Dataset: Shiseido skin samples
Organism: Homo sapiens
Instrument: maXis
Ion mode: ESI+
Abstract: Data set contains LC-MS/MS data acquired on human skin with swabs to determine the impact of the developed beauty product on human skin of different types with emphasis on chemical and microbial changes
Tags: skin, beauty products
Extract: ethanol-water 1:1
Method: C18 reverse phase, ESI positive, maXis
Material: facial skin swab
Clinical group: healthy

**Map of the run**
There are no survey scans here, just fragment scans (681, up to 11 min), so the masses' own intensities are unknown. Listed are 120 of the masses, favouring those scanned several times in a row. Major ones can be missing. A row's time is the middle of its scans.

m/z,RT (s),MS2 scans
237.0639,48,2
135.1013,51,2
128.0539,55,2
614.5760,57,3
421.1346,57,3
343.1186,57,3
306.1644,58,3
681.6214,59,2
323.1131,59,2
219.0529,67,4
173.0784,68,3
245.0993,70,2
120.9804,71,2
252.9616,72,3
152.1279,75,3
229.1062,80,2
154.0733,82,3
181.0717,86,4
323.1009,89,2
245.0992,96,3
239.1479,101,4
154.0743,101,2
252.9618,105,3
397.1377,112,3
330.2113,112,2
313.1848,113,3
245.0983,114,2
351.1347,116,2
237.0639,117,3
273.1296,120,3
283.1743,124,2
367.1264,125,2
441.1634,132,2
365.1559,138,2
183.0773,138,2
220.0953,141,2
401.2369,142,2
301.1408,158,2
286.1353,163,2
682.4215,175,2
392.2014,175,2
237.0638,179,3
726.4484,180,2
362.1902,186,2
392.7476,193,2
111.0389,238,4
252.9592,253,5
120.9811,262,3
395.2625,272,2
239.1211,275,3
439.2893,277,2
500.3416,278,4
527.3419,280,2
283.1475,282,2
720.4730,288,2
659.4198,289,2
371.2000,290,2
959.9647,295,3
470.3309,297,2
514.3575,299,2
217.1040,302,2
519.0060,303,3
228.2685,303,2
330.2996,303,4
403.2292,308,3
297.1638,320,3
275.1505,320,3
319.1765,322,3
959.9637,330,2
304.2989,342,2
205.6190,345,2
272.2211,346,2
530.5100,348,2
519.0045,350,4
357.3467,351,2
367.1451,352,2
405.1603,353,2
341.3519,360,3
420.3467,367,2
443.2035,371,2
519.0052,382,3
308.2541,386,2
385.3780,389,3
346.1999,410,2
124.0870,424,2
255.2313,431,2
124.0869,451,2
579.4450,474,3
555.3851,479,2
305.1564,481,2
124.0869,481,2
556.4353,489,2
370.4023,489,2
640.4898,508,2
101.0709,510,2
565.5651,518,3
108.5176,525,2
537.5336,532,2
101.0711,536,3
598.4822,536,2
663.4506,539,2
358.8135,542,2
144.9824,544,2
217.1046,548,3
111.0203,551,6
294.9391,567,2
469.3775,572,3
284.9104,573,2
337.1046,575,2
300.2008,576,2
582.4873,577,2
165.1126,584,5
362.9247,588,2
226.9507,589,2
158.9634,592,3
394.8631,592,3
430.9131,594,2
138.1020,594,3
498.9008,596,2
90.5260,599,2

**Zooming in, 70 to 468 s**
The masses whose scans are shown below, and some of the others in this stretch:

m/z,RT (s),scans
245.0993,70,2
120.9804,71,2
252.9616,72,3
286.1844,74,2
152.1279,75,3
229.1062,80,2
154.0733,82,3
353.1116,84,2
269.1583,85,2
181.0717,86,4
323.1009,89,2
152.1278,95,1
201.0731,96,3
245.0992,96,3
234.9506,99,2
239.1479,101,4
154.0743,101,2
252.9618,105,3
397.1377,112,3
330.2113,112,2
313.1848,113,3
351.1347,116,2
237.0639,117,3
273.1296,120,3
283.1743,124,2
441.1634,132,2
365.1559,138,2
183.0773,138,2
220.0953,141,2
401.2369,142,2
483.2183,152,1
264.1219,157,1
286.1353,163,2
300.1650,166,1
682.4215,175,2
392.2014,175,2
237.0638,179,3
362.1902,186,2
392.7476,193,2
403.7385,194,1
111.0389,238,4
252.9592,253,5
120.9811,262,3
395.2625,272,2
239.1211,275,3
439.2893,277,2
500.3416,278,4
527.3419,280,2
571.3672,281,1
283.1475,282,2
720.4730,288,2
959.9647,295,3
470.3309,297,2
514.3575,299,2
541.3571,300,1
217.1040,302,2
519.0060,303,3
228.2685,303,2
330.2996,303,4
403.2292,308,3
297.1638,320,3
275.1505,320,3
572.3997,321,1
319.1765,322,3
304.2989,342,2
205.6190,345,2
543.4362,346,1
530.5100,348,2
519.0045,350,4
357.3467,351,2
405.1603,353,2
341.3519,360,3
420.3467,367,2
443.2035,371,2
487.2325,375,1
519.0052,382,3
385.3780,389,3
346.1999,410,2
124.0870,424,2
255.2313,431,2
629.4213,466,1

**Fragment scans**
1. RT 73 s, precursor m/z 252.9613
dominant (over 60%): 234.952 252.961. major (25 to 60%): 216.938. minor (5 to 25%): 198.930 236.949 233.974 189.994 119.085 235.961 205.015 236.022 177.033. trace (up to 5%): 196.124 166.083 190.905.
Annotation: Reads as inorganic or metal-containing ion. Confidence 0.80.

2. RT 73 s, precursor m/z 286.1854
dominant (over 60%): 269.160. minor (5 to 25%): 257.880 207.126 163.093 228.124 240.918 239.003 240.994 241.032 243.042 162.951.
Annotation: Composition C11H28NO7+; not identified further. A better scan would help confirm this.

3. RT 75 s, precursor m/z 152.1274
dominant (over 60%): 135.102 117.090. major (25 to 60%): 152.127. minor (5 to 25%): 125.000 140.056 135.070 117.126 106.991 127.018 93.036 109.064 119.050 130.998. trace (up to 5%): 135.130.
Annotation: Ion C6H18NO3+, likely [M+NH4]+ of C6H14O3; structure open. A better scan would help confirm this. Confidence 0.92.
Peaks: 117.090 C6H13O2+ loss of H2O + NH3 | 135.102 C6H15O3+ loss of NH3 | 152.127 C6H18NO3+ (precursor)
Structure candidates for C6H14O3 [M+NH4]+, most likely first: 1,1'-oxydi-2-propanol, CC(O)COCC(C)O, p=0.12 | 2-(2-Ethoxyethoxy)ethanol, CCOCCOCCO, p=0.09 | other, p=0.79

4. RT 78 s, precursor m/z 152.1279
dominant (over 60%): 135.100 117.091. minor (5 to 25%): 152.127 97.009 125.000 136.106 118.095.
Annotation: Best ion formula, uncertain: C6H18NO3+. Confidence 0.64.
Peaks: 117.091 C6H13O2+ loss of H2O + NH3 | 135.100 C6H15O3+ loss of NH3 | 152.127 C6H18NO3+ (precursor)

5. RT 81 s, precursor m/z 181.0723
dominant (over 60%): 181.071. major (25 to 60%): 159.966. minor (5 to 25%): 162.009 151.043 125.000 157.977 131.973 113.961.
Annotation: Composition C7H9N4O2+; not identified further. A better scan would help confirm this.

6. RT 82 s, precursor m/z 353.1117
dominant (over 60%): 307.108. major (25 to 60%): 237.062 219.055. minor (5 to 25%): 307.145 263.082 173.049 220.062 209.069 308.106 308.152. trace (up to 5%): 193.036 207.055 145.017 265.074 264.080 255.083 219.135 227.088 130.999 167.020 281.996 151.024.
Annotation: Best ion formula, uncertain: C19H17N2O5+. A better scan would help confirm this. Confidence 0.73.
Peaks: 220.062 C11H10NO4+ | 263.082 C16H11N2O2+ loss of C3H6O3 | 307.108 C18H15N2O3+ loss of CH2O2

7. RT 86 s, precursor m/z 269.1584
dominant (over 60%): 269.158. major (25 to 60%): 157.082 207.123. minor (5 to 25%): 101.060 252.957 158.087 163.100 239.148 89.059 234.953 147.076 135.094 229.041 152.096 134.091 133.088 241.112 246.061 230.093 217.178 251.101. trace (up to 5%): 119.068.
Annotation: Composition C11H25O7+; not identified further. A better scan would help confirm this.

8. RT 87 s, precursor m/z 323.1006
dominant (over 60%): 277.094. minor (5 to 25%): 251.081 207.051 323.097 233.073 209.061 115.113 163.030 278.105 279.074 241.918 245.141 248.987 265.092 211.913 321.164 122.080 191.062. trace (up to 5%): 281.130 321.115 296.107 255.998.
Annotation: Reads as metal adduct ion. Confidence 0.51.

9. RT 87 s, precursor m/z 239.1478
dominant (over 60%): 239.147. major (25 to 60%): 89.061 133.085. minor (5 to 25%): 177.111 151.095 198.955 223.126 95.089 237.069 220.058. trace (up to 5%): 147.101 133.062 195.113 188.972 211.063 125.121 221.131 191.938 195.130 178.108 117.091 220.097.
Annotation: Likely pentaethylene glycol, OCCOCCOCCOCCOCCO (C10H22O6, [M+H]+). Confidence 0.83. Likely class: Organooxygen compounds. A better scan would help confirm this.
Peaks: 89.061 C4H9O2+ | 117.091 C6H13O2+ | 133.085 C6H13O3+ | 147.101 C7H15O3+ loss of C3H8O3 | 151.095 C6H15O4+ loss of C4H8O2 | 177.111 C8H17O4+ loss of C2H6O2 | 239.147 C10H23O6+ (precursor)
Structure candidates for C10H22O6 [M+H]+, most likely first: pentaethylene glycol, OCCOCCOCCOCCOCCO, p=0.83 | other, p=0.17

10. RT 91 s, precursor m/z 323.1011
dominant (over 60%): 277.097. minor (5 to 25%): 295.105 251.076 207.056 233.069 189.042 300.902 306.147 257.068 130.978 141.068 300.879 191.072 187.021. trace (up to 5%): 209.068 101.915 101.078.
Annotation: Best ion formula, uncertain: C18H15N2O4+. A better scan would help confirm this. Confidence 0.69.
Peaks: 141.068 C6H9N2O2+ | 191.072 C11H11O3+ | 207.056 C13H7N2O+ | 277.097 C17H13N2O2+ loss of CH2O2 | 295.105 C17H15N2O3+ loss of CO

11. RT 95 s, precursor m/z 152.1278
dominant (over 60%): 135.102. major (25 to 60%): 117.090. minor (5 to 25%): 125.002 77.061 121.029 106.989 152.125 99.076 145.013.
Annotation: Ion C6H18NO3+, likely [M+NH4]+ of C6H14O3; structure open. A better scan would help confirm this. Confidence 0.91.
Peaks: 77.061 C3H9O2+ loss of C3H9NO | 117.090 C6H13O2+ loss of H2O + NH3 | 135.102 C6H15O3+ loss of NH3
Structure candidates for C6H14O3 [M+NH4]+, most likely first: 1,1'-oxydi-2-propanol, CC(O)COCC(C)O, p=0.12 | 2-(2-Ethoxyethoxy)ethanol, CCOCCOCCO, p=0.09 | other, p=0.79

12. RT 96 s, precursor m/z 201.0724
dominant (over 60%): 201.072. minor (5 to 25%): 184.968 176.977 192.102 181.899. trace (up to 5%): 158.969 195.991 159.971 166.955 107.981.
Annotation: Reads as inorganic or metal-containing ion. A better scan would help confirm this. Confidence 0.76.

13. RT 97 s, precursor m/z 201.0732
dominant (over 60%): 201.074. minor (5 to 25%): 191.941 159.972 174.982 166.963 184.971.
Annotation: Reads as inorganic or metal-containing ion. A better scan would help confirm this. Confidence 0.70.

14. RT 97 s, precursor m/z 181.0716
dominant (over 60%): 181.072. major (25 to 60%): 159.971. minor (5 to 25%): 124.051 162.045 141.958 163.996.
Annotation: Composition C7H9N4O2+; not identified further. A better scan would help confirm this.

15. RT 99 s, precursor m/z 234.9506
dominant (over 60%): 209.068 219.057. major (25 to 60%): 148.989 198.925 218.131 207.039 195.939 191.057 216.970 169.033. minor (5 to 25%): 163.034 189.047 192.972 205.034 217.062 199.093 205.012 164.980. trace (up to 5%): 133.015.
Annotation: Reads as inorganic or metal-containing ion. A better scan would help confirm this. Confidence 0.59.

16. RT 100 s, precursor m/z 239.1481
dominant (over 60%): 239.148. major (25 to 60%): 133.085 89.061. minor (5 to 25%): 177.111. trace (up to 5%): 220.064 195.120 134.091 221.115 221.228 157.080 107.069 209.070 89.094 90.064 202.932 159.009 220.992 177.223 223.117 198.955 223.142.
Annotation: Likely pentaethylene glycol, OCCOCCOCCOCCOCCO (C10H22O6, [M+H]+). Confidence 0.86. Likely class: Organooxygen compounds. A better scan would help confirm this.
Peaks: 89.061 C4H9O2+ | 107.069 C4H11O3+ | 133.085 C6H13O3+ | 177.111 C8H17O4+ loss of C2H6O2 | 223.117 C9H19O6+ loss of CH4 | 239.148 C10H23O6+ (precursor)
Structure candidates for C10H22O6 [M+H]+, most likely first: pentaethylene glycol, OCCOCCOCCOCCOCCO, p=0.86 | other, p=0.14

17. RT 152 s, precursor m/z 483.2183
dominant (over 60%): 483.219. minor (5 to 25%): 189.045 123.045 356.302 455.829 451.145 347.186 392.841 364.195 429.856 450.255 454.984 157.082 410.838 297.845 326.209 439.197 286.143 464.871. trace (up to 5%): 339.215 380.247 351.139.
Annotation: Best ion formula, uncertain: C19H40KO11+. Another ion of the same compound would help confirm this.

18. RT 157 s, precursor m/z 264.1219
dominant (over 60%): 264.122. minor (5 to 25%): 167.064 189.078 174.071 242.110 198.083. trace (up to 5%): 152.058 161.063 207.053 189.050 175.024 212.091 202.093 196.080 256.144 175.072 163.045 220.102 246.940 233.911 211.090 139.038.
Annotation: Best ion formula, uncertain: C12H19NNaO4+.

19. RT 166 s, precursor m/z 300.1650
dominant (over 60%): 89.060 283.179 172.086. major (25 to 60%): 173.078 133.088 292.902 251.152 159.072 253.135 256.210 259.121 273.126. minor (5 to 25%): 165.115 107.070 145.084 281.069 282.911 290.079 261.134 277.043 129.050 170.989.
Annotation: Small ions: 107.070 C4H11O3+, 89.060 C4H9O2+.

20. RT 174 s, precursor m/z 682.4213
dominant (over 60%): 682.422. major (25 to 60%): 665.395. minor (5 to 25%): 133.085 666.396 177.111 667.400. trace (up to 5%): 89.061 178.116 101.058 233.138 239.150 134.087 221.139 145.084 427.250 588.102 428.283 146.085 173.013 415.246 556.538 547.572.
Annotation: Ion C29H64NO16+, likely [M+NH4]+ of C29H60O16; structure open. Confidence 0.74.
Peaks: 89.061 C4H9O2+ | 101.058 C5H9O2+ | 133.085 C6H13O3+ | 177.111 C8H17O4+ | 221.139 C10H21O5+ | 233.138 C11H21O5+ | 239.150 C10H23O6+ | 665.395 C29H61O16+ loss of NH3 | 682.422 C29H64NO16+ (precursor)
Structure candidates for C29H60O16 [M+NH4]+, most likely first: OCCOCCOCCOCCOCCOCCOCCOCC(O)COCCOCCOCCOCCOCCOCCO (in silico), p=0.11 | other, p=0.89

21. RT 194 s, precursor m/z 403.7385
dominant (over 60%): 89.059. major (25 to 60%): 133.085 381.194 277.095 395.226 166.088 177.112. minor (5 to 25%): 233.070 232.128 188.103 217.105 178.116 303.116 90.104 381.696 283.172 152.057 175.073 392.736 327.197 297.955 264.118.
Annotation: Small ions: 90.104 C3H12N3+, 89.059 C4H9O2+.

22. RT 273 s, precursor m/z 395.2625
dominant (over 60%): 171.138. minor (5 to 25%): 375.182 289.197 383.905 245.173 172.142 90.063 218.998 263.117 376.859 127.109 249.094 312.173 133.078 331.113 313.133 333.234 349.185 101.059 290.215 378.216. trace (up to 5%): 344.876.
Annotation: Best ion formula, uncertain: C20H35N4O4+. A better scan would help confirm this. Confidence 0.54.
Peaks: 133.078 C8H9N2+ | 171.138 C10H19O2+ | 245.173 C13H25O4+ | 290.215 C18H28NO2+
Structure candidates for C20H34N4O4 [M+H]+, most likely first: CCCCCCCCCCCC(=O)NCC(=O)NC(Cc1cnc[nH]1)C(=O)O, p=0.17 | other, p=0.83

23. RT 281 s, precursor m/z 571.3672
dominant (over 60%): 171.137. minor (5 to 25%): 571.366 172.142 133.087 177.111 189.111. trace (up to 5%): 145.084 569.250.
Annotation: [M+H]+ of C27H54O12; a weak lead is CCCCCCCC(=O)OCCOCCOCCOCCOCC(O)COCCOCCOCCOCCO or something close to it. Confidence 0.52. Likely class: Glycerolipids.
Peaks: 133.087 C6H13O3+ | 171.137 C10H19O2+ | 177.111 C8H17O4+ | 189.111 C9H17O4+ | 571.366 C27H55O12+ (precursor)
Structure candidates for C27H54O12 [M+H]+, most likely first: CCCCCCCC(=O)OCCOCCOCCOCCOCC(O)COCCOCCOCCOCCO, p=0.41 | CCCCCCCC(=O)OCCOCCOCCOCCOCCOCCOCCOCCOCC(O)CO, p=0.05 | other, p=0.54

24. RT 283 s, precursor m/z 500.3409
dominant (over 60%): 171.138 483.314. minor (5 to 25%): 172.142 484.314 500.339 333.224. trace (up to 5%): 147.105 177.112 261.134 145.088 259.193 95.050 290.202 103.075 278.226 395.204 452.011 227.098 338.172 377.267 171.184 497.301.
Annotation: Best ion formula, uncertain: C23H50NO10+. Confidence 0.57.
Peaks: 171.138 C10H19O2+ | 483.314 C23H47O10+ loss of NH3 | 484.314 C22H46NO10+ loss of CH4 | 500.339 C23H50NO10+ (precursor)

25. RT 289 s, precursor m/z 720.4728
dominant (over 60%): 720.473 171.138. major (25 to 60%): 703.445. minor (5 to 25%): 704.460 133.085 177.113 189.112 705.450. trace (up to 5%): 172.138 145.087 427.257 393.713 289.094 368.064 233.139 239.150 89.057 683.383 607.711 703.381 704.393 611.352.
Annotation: Losses from the precursor: NH3 to 703.445. Ranked ion formulas (unconfirmed): C39H66N3O9+, score 0.12.

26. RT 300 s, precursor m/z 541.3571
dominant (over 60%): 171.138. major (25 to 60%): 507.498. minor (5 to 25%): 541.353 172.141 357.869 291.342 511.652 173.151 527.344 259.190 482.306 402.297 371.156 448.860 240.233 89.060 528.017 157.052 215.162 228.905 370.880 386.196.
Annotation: Best ion formula, uncertain: C26H53O11+. The call may need more than this one scan. Confidence 0.53.
Peaks: 89.060 C4H9O2+ | 171.138 C10H19O2+ | 259.190 C14H27O4+ | 371.156 C14H27O11+ | 527.344 C25H51O11+ loss of CH2 | 541.353 C26H53O11+ (precursor)

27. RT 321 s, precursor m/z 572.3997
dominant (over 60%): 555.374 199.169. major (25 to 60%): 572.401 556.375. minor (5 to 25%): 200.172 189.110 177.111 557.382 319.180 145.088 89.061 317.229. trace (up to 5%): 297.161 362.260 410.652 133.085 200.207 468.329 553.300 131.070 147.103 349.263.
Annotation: Losses from the precursor: NH3 to 555.374. Small ions: 89.061 C4H9O2+. Ranked ion formulas (unconfirmed): C34H54NO6+, score 0.16; C33H54N3O5+, score 0.13.

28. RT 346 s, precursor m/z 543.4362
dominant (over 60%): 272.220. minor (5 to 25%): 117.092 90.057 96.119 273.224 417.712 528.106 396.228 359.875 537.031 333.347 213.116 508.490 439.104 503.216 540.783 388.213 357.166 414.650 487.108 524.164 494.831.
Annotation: Likely 2-(dodecanoylamino)propanoic acid, CCCCCCCCCCCC(=O)NC(C)C(=O)O or a close isomer (C15H29NO3, [2M+H]+). Confidence 0.73. Likely class: Carboxylic acids and derivatives. Another ion of the same compound would help confirm this.
Peaks: 117.092 C6H13O2+ | 272.220 C15H30NO3+

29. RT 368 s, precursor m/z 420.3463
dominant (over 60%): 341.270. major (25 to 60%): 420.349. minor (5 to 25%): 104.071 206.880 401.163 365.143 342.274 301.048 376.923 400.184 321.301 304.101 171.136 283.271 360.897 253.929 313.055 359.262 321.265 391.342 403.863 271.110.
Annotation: Small ions: 104.071 C4H10NO2+. Ranked ion formulas (unconfirmed): C26H46NO3+, score 0.17.

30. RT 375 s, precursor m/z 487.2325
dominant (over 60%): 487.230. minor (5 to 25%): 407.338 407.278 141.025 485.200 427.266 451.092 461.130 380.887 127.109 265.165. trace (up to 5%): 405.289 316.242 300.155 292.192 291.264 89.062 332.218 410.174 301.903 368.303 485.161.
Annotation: Losses from the precursor: SO3 to 407.278. Small ions: 89.062 C4H9O2+.

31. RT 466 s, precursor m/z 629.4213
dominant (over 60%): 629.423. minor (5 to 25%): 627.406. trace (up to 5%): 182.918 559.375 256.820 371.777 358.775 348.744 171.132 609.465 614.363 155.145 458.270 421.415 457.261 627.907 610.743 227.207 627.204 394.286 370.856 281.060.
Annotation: Best ion formula, uncertain: C32H62NaO10+. Another ion of the same compound would help confirm this.

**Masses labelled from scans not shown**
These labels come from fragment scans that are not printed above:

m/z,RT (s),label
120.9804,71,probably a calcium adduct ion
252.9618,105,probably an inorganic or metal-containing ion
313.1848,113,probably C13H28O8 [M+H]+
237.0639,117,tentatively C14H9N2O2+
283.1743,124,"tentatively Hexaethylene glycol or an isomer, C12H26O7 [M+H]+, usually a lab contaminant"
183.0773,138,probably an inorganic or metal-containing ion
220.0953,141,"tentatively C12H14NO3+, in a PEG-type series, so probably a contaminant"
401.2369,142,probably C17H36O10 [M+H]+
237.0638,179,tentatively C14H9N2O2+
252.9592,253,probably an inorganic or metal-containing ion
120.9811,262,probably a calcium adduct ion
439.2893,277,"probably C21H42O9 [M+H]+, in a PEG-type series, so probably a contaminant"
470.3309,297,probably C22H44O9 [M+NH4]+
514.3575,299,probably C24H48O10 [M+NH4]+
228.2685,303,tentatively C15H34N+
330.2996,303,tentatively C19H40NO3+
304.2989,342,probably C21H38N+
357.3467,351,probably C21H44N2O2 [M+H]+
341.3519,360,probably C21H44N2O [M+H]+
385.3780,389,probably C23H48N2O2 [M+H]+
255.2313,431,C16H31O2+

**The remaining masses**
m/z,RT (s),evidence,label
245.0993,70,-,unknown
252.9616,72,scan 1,probably an inorganic or metal-containing ion
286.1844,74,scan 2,probably C11H28NO7+
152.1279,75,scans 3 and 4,probably C6H14O3 [M+NH4]+
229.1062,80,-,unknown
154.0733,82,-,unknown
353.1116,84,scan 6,tentatively C19H17N2O5+
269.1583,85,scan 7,probably C11H25O7+
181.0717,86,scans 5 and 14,probably C7H9N4O2+
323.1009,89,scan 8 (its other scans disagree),probably a metal adduct ion
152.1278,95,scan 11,probably C6H14O3 [M+NH4]+
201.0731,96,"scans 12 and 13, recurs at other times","probably an inorganic or metal-containing ion (perhaps background, or a peak's tail)"
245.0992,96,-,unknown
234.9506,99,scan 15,probably an inorganic or metal-containing ion
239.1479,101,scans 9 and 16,"likely pentaethylene glycol, C10H22O6 [M+H]+, usually a lab contaminant"
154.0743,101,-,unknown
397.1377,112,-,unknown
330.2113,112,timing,probably [M+NH4]+ of the molecule that gives 313.1848 (C13H28O8)
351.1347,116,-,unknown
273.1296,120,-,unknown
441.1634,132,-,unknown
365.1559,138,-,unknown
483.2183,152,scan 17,tentatively C19H40KO11+
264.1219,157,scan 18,"tentatively C12H19NNaO4+, in a PEG-type series, so probably a contaminant"
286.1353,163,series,"likely a PEG-type polymer or detergent, one of a series 44.026 Da apart in neutral mass"
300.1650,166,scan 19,unknown
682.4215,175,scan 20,probably C29H60O16 [M+NH4]+
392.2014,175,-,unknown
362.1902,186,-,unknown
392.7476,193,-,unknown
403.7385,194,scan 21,unknown
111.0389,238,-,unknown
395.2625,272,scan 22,tentatively C20H35N4O4+
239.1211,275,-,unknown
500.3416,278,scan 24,tentatively C23H50NO10+
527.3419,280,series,"likely a PEG-type polymer or detergent, one of a series 44.026 Da apart in neutral mass"
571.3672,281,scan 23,"tentatively CCCCCCCC(=O)OCCOCCOCCOCCOCC(O)COCCOCCOCCOCCO or an isomer, C27H54O12 [M+H]+, usually a lab contaminant"
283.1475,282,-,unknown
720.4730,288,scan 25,unknown
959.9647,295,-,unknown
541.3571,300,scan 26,tentatively C26H53O11+
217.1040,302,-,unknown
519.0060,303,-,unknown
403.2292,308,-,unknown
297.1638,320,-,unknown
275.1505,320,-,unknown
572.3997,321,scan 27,unknown
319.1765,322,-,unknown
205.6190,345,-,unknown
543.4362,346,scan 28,"likely 2-(dodecanoylamino)propanoic acid or an isomer, C15H29NO3 [2M+H]+"
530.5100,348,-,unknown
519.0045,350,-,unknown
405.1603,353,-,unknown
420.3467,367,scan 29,unknown
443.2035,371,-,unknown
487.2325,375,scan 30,unknown
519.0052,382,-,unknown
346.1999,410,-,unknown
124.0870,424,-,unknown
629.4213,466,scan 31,tentatively C32H62NaO10+

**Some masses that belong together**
- At 113 s, 2 masses probably come from one molecule, C13H28O8: 313.1848 [M+H]+ and 330.2113 [M+NH4]+.